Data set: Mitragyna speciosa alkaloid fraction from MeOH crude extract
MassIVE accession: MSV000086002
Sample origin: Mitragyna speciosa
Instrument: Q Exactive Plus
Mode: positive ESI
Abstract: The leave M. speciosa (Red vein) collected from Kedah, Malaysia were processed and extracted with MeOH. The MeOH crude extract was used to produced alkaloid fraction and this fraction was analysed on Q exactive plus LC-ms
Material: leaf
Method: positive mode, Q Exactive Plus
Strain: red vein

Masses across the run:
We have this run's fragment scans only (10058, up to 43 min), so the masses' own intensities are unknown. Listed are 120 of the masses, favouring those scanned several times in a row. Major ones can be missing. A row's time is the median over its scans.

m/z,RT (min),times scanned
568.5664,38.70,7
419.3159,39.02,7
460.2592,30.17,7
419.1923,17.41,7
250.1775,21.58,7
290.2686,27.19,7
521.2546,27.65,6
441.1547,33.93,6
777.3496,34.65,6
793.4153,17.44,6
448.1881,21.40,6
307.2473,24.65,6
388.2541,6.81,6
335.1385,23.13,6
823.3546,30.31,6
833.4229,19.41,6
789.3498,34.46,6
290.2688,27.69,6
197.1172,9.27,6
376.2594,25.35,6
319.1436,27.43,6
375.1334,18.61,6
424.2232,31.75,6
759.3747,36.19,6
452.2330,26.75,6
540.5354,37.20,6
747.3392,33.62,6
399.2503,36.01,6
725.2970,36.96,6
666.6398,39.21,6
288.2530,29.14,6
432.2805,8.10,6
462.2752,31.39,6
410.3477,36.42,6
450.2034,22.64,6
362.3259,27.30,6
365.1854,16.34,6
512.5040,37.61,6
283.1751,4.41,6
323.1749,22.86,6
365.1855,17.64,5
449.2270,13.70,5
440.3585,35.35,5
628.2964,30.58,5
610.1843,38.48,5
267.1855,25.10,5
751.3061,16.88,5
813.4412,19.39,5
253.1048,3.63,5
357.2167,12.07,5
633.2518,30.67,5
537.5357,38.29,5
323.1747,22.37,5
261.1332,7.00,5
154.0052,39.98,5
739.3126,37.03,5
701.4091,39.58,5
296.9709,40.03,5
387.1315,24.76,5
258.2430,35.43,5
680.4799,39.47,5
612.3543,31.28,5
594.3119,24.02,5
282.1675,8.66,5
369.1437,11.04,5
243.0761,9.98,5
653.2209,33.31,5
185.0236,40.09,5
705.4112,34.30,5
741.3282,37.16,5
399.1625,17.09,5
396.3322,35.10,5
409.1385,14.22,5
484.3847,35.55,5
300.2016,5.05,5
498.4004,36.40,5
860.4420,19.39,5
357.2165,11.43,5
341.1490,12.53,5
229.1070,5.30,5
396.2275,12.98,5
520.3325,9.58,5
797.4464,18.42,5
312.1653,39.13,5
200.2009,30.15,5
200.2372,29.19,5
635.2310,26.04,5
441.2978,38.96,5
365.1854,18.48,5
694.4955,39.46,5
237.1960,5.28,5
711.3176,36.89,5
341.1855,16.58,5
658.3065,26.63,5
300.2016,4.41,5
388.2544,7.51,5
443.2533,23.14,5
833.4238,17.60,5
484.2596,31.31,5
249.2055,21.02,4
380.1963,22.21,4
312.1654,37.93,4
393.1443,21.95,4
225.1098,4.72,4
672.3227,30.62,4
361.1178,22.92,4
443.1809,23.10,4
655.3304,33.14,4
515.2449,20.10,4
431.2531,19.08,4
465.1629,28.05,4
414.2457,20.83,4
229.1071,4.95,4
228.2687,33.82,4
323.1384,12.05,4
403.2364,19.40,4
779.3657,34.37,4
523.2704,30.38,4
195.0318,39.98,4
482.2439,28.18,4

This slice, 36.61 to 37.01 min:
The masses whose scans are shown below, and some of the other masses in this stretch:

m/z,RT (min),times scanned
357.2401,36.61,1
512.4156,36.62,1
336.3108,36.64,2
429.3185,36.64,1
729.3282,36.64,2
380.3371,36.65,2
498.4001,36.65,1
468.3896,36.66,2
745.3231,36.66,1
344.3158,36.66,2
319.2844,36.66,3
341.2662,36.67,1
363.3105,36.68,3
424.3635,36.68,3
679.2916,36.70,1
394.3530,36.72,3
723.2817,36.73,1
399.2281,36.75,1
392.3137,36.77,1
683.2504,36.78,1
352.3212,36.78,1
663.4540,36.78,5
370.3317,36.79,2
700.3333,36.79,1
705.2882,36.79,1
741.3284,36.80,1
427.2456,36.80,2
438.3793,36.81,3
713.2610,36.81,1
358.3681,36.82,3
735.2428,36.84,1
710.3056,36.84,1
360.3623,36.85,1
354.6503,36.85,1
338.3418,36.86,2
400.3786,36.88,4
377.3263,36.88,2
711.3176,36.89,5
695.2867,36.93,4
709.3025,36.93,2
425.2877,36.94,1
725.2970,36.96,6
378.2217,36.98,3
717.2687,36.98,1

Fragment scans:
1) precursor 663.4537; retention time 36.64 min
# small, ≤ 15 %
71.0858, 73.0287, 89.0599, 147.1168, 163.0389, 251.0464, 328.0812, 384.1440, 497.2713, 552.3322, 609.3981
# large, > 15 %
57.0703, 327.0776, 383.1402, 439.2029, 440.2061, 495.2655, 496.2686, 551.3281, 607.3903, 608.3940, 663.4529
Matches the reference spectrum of Tris(2,4-di-tert-butylphenyl)phosphate. Formula C42H63O4P, ion [M+H]+, structure CC(C)(C)c1ccc(OP(=O)(Oc2ccc(C(C)(C)C)cc2C(C)(C)C)Oc2ccc(C(C)(C)C)cc2C(C)(C)C)c(C(C)(C)C)c1. A positional isomer or stereoisomer could give the same spectrum. (Organic acids and derivatives > Organic phosphoric acids and derivatives).
Assigned peaks: 327.0776 C18H16O4P+; 383.1402 C22H24O4P+; 439.2029 C26H32O4P+; 495.2655 C30H40O4P+; 551.3281 C34H48O4P+; 607.3903 C38H56O4P+; 663.4529 C42H64O4P+ precursor

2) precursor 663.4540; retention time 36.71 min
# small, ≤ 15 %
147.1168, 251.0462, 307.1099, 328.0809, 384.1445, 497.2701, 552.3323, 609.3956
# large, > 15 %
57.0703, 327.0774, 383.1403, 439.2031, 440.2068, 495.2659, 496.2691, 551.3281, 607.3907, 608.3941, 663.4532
[M+H]+, C42H63O4P, c1(C(C)(C)C)cc(C(C)(C)C)ccc1OP(=O)(Oc1ccc(C(C)(C)C)cc1C(C)(C)C)Oc1ccc(C(C)(C)C)cc1C(C)(C)C, Tris(2,4-di-tert-butylphenyl)phosphate [level 2] Stereochemistry is not determined. Class: Organic acids and derivatives > Organic phosphoric acids and derivatives.
Assigned peaks: 327.0774 C18H16O4P+; 383.1403 C22H24O4P+; 439.2031 C26H32O4P+; 495.2659 C30H40O4P+; 551.3281 C34H48O4P+; 607.3907 C38H56O4P+; 663.4532 C42H64O4P+ precursor

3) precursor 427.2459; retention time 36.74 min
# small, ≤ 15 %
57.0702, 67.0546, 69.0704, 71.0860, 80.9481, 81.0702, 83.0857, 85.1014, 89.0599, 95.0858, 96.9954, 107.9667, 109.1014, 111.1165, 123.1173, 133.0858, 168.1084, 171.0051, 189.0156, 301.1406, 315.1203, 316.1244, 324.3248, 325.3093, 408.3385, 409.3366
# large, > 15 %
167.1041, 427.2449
Tentative composition C24H36NaO5+. A better scan would help confirm this.
Assigned peaks: 57.0702 C4H9+; 67.0546 C5H7+; 69.0704 C5H9+; 71.0860 C5H11+; 81.0702 C6H9+; 83.0857 C6H11+; 85.1014 C6H13+; 95.0858 C7H11+; 109.1014 C8H13+; 111.1165 C8H15+; 123.1173 C9H15+; 167.1041 C8H16NaO2+; 189.0156 C8H6NaO4+; 301.1406 C16H22NaO4+; 315.1203 C16H20NaO5+; 427.2449 C24H36NaO5+ precursor
Structure candidates for C24H36O5 [M+Na]+, most likely first: 2-O-octanoyl 1-O-octyl benzene-1,2-dicarboxylate, CCCCCCCCOC(=O)c1ccccc1C(=O)OC(=O)CCCCCCC: 24%; other: 76%

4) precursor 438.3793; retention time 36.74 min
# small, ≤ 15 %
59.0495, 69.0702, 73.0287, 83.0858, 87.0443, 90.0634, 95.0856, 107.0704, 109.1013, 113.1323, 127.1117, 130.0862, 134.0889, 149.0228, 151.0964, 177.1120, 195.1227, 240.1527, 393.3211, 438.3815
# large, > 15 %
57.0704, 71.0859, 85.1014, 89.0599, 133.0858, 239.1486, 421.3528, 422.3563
C23H52NO6+; most likely C23H48O6 as [M+NH4]+. No structure assigned. Class: Organooxygen compounds.
Assigned peaks: 57.0704 C4H9+; 59.0495 C3H7O+; 69.0702 C5H9+; 71.0859 C5H11+; 85.1014 C6H13+; 95.0856 C7H11+; 127.1117 C8H15O+; 151.0964 C6H15O4+; 239.1486 C10H23O6+; 421.3528 C23H49O6+; 438.3815 C23H52NO6+ precursor

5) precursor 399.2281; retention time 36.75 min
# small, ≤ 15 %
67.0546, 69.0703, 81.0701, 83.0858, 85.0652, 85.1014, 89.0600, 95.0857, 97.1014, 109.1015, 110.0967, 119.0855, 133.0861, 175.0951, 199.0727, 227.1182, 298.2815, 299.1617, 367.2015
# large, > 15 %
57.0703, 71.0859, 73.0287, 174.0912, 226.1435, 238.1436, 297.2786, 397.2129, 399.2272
[M+H]+ of C23H30N2O4; probably Mitragynine, CCC1CN2CCc3c([nH]c4cccc(OC)c34)C2CC1C(=COC)C(=O)OC or a near isomer.
Assigned peaks: 57.0703 C4H9+; 67.0546 C5H7+; 69.0703 C5H9+; 71.0859 C5H11+; 73.0287 C3H5O2+; 81.0701 C6H9+; 83.0858 C6H11+; 85.0652 C5H9O+; 85.1014 C6H13+; 95.0857 C7H11+; 97.1014 C7H13+; 109.1015 C8H13+; 110.0967 C7H12N+; 119.0855 C9H11+; 174.0912 C11H12NO+; 226.1435 C12H20NO3+; 227.1182 C14H15N2O+; 238.1436 C13H20NO3+; 367.2015 C22H27N2O3+; 399.2272 C23H31N2O4+ precursor
Structure candidates for C23H30N2O4 [M+H]+, most likely first: Mitragynine, CCC1CN2CCc3c([nH]c4cccc(OC)c34)C2CC1C(=COC)C(=O)OC: 12%; other: 88%

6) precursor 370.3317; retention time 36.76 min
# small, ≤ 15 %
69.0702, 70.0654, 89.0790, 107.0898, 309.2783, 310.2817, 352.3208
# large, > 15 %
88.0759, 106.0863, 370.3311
C22H43NO3, [M+H]+: FA 18:1 amide of diethanolamine or an isomer (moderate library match). (N-acyl amide).
Assigned peaks: 70.0654 C4H8N+; 88.0759 C4H10NO+; 106.0863 C4H12NO2+; 309.2783 C20H37O2+; 352.3208 C22H42NO2+; 370.3311 C22H44NO3+ precursor

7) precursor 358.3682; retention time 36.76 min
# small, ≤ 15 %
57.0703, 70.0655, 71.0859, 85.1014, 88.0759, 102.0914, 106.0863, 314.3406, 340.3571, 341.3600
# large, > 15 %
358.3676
The ion is C22H48NO2+.
Assigned peaks: 57.0703 C4H9+; 71.0859 C5H11+; 85.1014 C6H13+; 314.3406 C20H44NO+; 340.3571 C22H46NO+; 358.3676 C22H48NO2+ precursor

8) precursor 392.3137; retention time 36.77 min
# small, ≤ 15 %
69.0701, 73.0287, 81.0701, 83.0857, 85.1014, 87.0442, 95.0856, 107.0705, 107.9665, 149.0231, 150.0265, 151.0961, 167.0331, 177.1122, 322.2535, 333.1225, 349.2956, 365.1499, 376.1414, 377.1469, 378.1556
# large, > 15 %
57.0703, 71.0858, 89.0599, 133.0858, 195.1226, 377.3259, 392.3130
Elutes with scan 6, and together they fit one molecule, C22H43NO3, as [M+H]+ there and [M+Na]+ here. Probably FA 18:1 amide of diethanolamine, C22H43NO3, as [M+Na]+. Another ion of the same compound would help confirm this.
Assigned peaks: 57.0703 C4H9+; 69.0701 C5H9+; 71.0858 C5H11+; 73.0287 C3H5O2+; 81.0701 C6H9+; 83.0857 C6H11+; 85.1014 C6H13+; 87.0442 C4H7O2+; 95.0856 C7H11+; 107.0705 C4H11O3+; 392.3130 C22H43NNaO3+ precursor

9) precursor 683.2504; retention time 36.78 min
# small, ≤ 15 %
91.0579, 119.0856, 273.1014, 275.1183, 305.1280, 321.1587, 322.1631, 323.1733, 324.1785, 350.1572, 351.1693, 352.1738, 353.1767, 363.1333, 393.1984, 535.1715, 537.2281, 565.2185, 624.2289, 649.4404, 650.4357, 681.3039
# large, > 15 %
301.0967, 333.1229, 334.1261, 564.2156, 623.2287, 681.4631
Losses from the precursor: C2H4O2 to 623.2287. By mass alone: 119.0856 C9H11+. No formula scored well. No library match.

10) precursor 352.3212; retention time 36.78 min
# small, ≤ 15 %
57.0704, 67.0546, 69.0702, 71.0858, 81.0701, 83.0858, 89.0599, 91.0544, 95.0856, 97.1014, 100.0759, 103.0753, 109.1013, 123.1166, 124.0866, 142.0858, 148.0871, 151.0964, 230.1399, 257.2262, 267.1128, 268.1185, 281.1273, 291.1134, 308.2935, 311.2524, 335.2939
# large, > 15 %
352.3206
The ion is C22H42NO2+. Another ion of the same compound would help confirm this.
Assigned peaks: 57.0704 C4H9+; 67.0546 C5H7+; 69.0702 C5H9+; 71.0858 C5H11+; 81.0701 C6H9+; 83.0858 C6H11+; 91.0544 C7H7+; 95.0856 C7H11+; 97.1014 C7H13+; 100.0759 C5H10NO+; 103.0753 C5H11O2+; 109.1013 C8H13+; 123.1166 C9H15+; 142.0858 C7H12NO2+; 257.2262 C19H29+; 308.2935 C20H38NO+; 335.2939 C22H39O2+; 352.3206 C22H42NO2+ precursor

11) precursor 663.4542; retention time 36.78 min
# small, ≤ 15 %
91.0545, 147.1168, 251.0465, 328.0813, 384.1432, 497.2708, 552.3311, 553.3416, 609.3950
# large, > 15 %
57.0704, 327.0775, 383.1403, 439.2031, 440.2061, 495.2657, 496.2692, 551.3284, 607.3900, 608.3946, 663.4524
C42H63O4P, seen as [M+H]+. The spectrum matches Tris(2,4-di-tert-butylphenyl)phosphate, c1cc(OP(=O)(Oc2ccc(C(C)(C)C)cc2C(C)(C)C)Oc2ccc(C(C)(C)C)cc2C(C)(C)C)c(C(C)(C)C)cc1C(C)(C)C (MSI level 2). (Organic acids and derivatives / Organic phosphoric acids and derivatives).
Assigned peaks: 327.0775 C18H16O4P+; 383.1403 C22H24O4P+; 439.2031 C26H32O4P+; 495.2657 C30H40O4P+; 551.3284 C34H48O4P+; 607.3900 C38H56O4P+; 663.4524 C42H64O4P+ precursor

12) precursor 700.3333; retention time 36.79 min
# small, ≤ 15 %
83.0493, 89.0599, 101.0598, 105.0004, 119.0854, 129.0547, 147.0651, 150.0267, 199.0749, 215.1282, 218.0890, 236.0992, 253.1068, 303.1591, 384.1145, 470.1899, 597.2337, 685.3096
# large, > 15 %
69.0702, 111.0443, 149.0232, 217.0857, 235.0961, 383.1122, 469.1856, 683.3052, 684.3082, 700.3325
C37H50NO12+; most likely C37H46O12 as [M+NH4]+. No structure assigned.
Assigned peaks: 69.0702 C5H9+; 83.0493 C5H7O+; 89.0599 C4H9O2+; 101.0598 C5H9O2+; 111.0443 C6H7O2+; 119.0854 C9H11+; 129.0547 C6H9O3+; 147.0651 C6H11O4+; 149.0232 C8H5O3+; 199.0749 C13H11O2+; 215.1282 C11H19O4+; 217.0857 C13H13O3+; 235.0961 C13H15O4+; 253.1068 C13H17O5+; 303.1591 C18H23O4+; 383.1122 C21H19O7+; 469.1856 C26H29O8+; 597.2337 C32H37O11+; 683.3052 C37H47O12+; 700.3325 C37H50NO12+ precursor

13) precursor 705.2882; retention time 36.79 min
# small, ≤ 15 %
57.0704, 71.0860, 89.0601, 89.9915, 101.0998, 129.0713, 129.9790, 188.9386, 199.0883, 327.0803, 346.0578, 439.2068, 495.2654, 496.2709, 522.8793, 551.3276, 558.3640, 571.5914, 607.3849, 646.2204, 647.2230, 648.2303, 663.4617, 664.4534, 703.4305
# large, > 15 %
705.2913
Elutes with scan 12, and together they fit one molecule, C37H46O12, as [M+NH4]+ there and [M+Na]+ here. So this ion is probably C37H46NaO12+.

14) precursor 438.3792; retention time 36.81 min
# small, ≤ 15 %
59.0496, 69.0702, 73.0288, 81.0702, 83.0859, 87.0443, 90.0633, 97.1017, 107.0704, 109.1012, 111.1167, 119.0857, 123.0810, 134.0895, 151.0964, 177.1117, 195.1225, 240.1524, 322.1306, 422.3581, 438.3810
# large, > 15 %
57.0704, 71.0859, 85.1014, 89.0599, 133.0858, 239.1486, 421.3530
C23H52NO6+; most likely C23H48O6 as [M+NH4]+. No structure assigned. Class: Organooxygen compounds.
Assigned peaks: 57.0704 C4H9+; 69.0702 C5H9+; 71.0859 C5H11+; 85.1014 C6H13+; 239.1486 C10H23O6+; 421.3530 C23H49O6+; 438.3810 C23H52NO6+ precursor

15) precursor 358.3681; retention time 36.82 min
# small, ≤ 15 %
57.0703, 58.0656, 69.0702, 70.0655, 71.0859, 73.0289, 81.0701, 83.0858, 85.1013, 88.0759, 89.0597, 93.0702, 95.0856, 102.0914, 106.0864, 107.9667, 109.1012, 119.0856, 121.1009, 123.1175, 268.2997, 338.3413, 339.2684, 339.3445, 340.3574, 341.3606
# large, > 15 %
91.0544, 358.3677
The ion is C22H48NO2+.
Assigned peaks: 57.0703 C4H9+; 58.0656 C3H8N+; 69.0702 C5H9+; 70.0655 C4H8N+; 71.0859 C5H11+; 73.0289 C3H5O2+; 81.0701 C6H9+; 83.0858 C6H11+; 85.1013 C6H13+; 88.0759 C4H10NO+; 95.0856 C7H11+; 102.0914 C5H12NO+; 106.0864 C4H12NO2+; 268.2997 C18H38N+; 340.3574 C22H46NO+; 358.3677 C22H48NO2+ precursor

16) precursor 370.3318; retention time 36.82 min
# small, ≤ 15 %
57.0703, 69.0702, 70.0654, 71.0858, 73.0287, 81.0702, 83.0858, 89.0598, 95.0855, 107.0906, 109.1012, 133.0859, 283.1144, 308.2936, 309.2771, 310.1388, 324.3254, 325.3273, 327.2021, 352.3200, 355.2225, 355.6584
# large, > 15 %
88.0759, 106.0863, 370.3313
Appears at about the same time as scan 8, and together they fit one molecule, C22H43NO3, as [M+Na]+ there and [M+H]+ here. C22H43NO3, [M+H]+: FA 18:1 amide of diethanolamine or an isomer (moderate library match). Class: N-acyl amide.
Assigned peaks: 70.0654 C4H8N+; 73.0287 C3H5O2+; 88.0759 C4H10NO+; 106.0863 C4H12NO2+; 352.3200 C22H42NO2+; 370.3313 C22H44NO3+ precursor

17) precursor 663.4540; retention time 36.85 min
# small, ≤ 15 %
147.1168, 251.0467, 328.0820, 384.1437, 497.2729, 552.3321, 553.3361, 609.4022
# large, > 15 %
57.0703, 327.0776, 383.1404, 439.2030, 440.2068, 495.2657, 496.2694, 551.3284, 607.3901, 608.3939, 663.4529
Neutral formula C42H63O4P ([M+H]+); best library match Tris(2,4-di-tert-butylphenyl)phosphate, SMILES c1cc(OP(=O)(Oc2ccc(C(C)(C)C)cc2C(C)(C)C)Oc2ccc(C(C)(C)C)cc2C(C)(C)C)c(C(C)(C)C)cc1C(C)(C)C. A positional isomer or stereoisomer could give the same spectrum. (Organic phosphoric acids and derivatives).
Assigned peaks: 327.0776 C18H16O4P+; 383.1404 C22H24O4P+; 439.2030 C26H32O4P+; 495.2657 C30H40O4P+; 551.3284 C34H48O4P+; 607.3901 C38H56O4P+; 663.4529 C42H64O4P+ precursor

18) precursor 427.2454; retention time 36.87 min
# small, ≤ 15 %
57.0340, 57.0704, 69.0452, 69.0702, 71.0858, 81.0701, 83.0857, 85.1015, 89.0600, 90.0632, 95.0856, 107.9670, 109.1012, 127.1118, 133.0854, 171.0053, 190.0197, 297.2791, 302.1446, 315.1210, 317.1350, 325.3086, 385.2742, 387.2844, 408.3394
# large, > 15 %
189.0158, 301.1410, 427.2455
C24H36NaO5+; most likely C24H36O5 as [M+Na]+. No structure assigned.
Assigned peaks: 57.0340 C3H5O+; 57.0704 C4H9+; 69.0702 C5H9+; 71.0858 C5H11+; 81.0701 C6H9+; 83.0857 C6H11+; 85.1015 C6H13+; 95.0856 C7H11+; 109.1012 C8H13+; 127.1118 C8H15O+; 189.0158 C8H6NaO4+; 301.1410 C16H22NaO4+; 315.1210 C16H20NaO5+; 317.1350 C16H22NaO5+; 427.2455 C24H36NaO5+ precursor
Structure candidates for C24H36O5 [M+Na]+, most likely first: 2-O-octanoyl 1-O-octyl benzene-1,2-dicarboxylate, CCCCCCCCOC(=O)c1ccccc1C(=O)OC(=O)CCCCCCC: 38%; other: 62%

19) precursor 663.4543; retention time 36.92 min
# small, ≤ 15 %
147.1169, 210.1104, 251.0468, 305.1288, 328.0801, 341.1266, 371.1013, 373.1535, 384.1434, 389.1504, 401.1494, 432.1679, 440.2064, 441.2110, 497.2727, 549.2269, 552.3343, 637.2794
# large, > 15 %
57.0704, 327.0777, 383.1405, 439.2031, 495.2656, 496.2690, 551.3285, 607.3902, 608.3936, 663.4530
C42H63O4P, seen as [M+H]+. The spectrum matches Tris(2,4-di-tert-butylphenyl)phosphate, c1cc(OP(=O)(Oc2ccc(C(C)(C)C)cc2C(C)(C)C)Oc2ccc(C(C)(C)C)cc2C(C)(C)C)c(C(C)(C)C)cc1C(C)(C)C (MSI level 2). (Organic acids and derivatives / Organic phosphoric acids and derivatives).
Assigned peaks: 327.0777 C18H16O4P+; 383.1405 C22H24O4P+; 439.2031 C26H32O4P+; 495.2656 C30H40O4P+; 551.3285 C34H48O4P+; 607.3902 C38H56O4P+; 663.4530 C42H64O4P+ precursor

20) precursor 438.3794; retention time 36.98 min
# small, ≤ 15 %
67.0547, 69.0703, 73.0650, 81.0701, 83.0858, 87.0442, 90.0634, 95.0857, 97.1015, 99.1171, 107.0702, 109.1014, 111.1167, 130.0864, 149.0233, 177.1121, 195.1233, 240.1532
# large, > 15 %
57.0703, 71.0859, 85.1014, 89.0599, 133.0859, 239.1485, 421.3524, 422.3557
C23H52NO6+; most likely C23H48O6 as [M+NH4]+. No structure assigned. Class: Organooxygen compounds.
Assigned peaks: 57.0703 C4H9+; 69.0703 C5H9+; 71.0859 C5H11+; 85.1014 C6H13+; 107.0702 C4H11O3+; 239.1485 C10H23O6+; 421.3524 C23H49O6+

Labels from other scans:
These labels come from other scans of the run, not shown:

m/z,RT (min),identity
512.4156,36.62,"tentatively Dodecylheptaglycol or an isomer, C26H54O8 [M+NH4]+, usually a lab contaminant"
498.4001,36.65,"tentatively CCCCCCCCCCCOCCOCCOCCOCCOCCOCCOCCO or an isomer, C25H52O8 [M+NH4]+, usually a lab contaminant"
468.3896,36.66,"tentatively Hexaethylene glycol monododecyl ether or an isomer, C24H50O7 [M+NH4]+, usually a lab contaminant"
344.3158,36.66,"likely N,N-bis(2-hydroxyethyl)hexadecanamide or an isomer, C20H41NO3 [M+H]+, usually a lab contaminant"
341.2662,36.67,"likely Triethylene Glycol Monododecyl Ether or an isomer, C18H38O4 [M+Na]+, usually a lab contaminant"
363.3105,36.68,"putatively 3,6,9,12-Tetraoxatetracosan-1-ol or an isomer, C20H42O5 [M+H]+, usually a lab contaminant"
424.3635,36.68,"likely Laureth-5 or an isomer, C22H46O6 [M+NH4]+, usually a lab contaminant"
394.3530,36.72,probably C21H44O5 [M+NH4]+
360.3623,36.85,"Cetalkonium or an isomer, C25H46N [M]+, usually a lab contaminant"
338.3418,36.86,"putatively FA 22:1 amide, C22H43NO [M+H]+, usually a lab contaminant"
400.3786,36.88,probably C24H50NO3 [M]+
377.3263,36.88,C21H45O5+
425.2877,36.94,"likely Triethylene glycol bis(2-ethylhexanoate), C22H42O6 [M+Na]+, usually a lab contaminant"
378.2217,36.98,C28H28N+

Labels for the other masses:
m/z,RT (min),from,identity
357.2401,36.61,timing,"probably [M+K]+ of the molecule that gives 341.2662 (likely Triethylene Glycol Monododecyl Ether or an isomer), usually a lab contaminant"
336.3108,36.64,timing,"probably [M+NH4]+ of the molecule that gives 341.2662 (likely Triethylene Glycol Monododecyl Ether or an isomer), usually a lab contaminant"
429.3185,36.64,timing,"probably [M+Na]+ of the molecule that gives 424.3635 (likely Laureth-5 or an isomer), usually a lab contaminant"
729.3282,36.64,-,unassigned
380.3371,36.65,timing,"probably [M+NH4]+ of the molecule that gives 363.3105 (putatively 3,6,9,12-Tetraoxatetracosan-1-ol or an isomer), usually a lab contaminant"
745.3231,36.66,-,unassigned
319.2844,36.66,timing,"probably [M+H]+ of the molecule that gives 341.2662 (likely Triethylene Glycol Monododecyl Ether or an isomer), usually a lab contaminant"
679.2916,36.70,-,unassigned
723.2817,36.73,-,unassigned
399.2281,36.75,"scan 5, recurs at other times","likely Mitragynine or an isomer, C23H30N2O4 [M+H]+ (perhaps background, or a peak's tail)"
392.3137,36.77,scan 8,"likely FA 18:1 amide of diethanolamine, C22H43NO3 [M+Na]+, usually a lab contaminant"
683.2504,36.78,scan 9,unassigned
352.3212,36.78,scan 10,probably C22H42NO2+
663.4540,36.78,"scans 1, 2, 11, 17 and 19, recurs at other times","putatively Tris(2,4-di-tert-butylphenyl)phosphate, C42H63O4P [M+H]+, usually a lab contaminant (perhaps background, or a peak's tail)"
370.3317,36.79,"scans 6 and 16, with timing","probably [M+H]+ of the molecule that gives 392.3137 (likely FA 18:1 amide of diethanolamine), usually a lab contaminant"
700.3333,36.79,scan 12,probably C37H46O12 [M+NH4]+
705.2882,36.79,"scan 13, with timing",probably [M+Na]+ of the molecule that gives 700.3333 (C37H46O12)
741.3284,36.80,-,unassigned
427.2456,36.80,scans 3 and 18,probably C24H36O5 [M+Na]+
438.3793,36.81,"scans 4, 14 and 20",probably C23H48O6 [M+NH4]+
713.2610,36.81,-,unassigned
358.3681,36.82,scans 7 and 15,C22H48NO2+
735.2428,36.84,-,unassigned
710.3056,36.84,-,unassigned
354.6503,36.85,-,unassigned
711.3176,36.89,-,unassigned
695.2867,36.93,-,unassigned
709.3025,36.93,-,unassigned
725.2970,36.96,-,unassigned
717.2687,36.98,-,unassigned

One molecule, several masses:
- At 36.67 min, 4 masses probably come from one molecule, likely Triethylene Glycol Monododecyl Ether or an isomer (C18H38O4), usually a lab contaminant: 341.2662 [M+Na]+, 319.2844 [M+H]+, 336.3108 [M+NH4]+ and 357.2401 [M+K]+.
- At 36.68 min, 2 masses probably come from one molecule, putatively 3,6,9,12-Tetraoxatetracosan-1-ol or an isomer (C20H42O5), usually a lab contaminant: 363.3105 [M+H]+ and 380.3371 [M+NH4]+.
- At 36.68 min, 2 masses probably come from one molecule, likely Laureth-5 or an isomer (C22H46O6), usually a lab contaminant: 424.3635 [M+NH4]+ and 429.3185 [M+Na]+.
- At 36.77 min, 2 masses probably come from one molecule, likely FA 18:1 amide of diethanolamine (C22H43NO3), usually a lab contaminant: 392.3137 [M+Na]+ and 370.3317 [M+H]+.
- At 36.79 min, 2 masses probably come from one molecule, C37H46O12: 700.3333 [M+NH4]+ and 705.2882 [M+Na]+.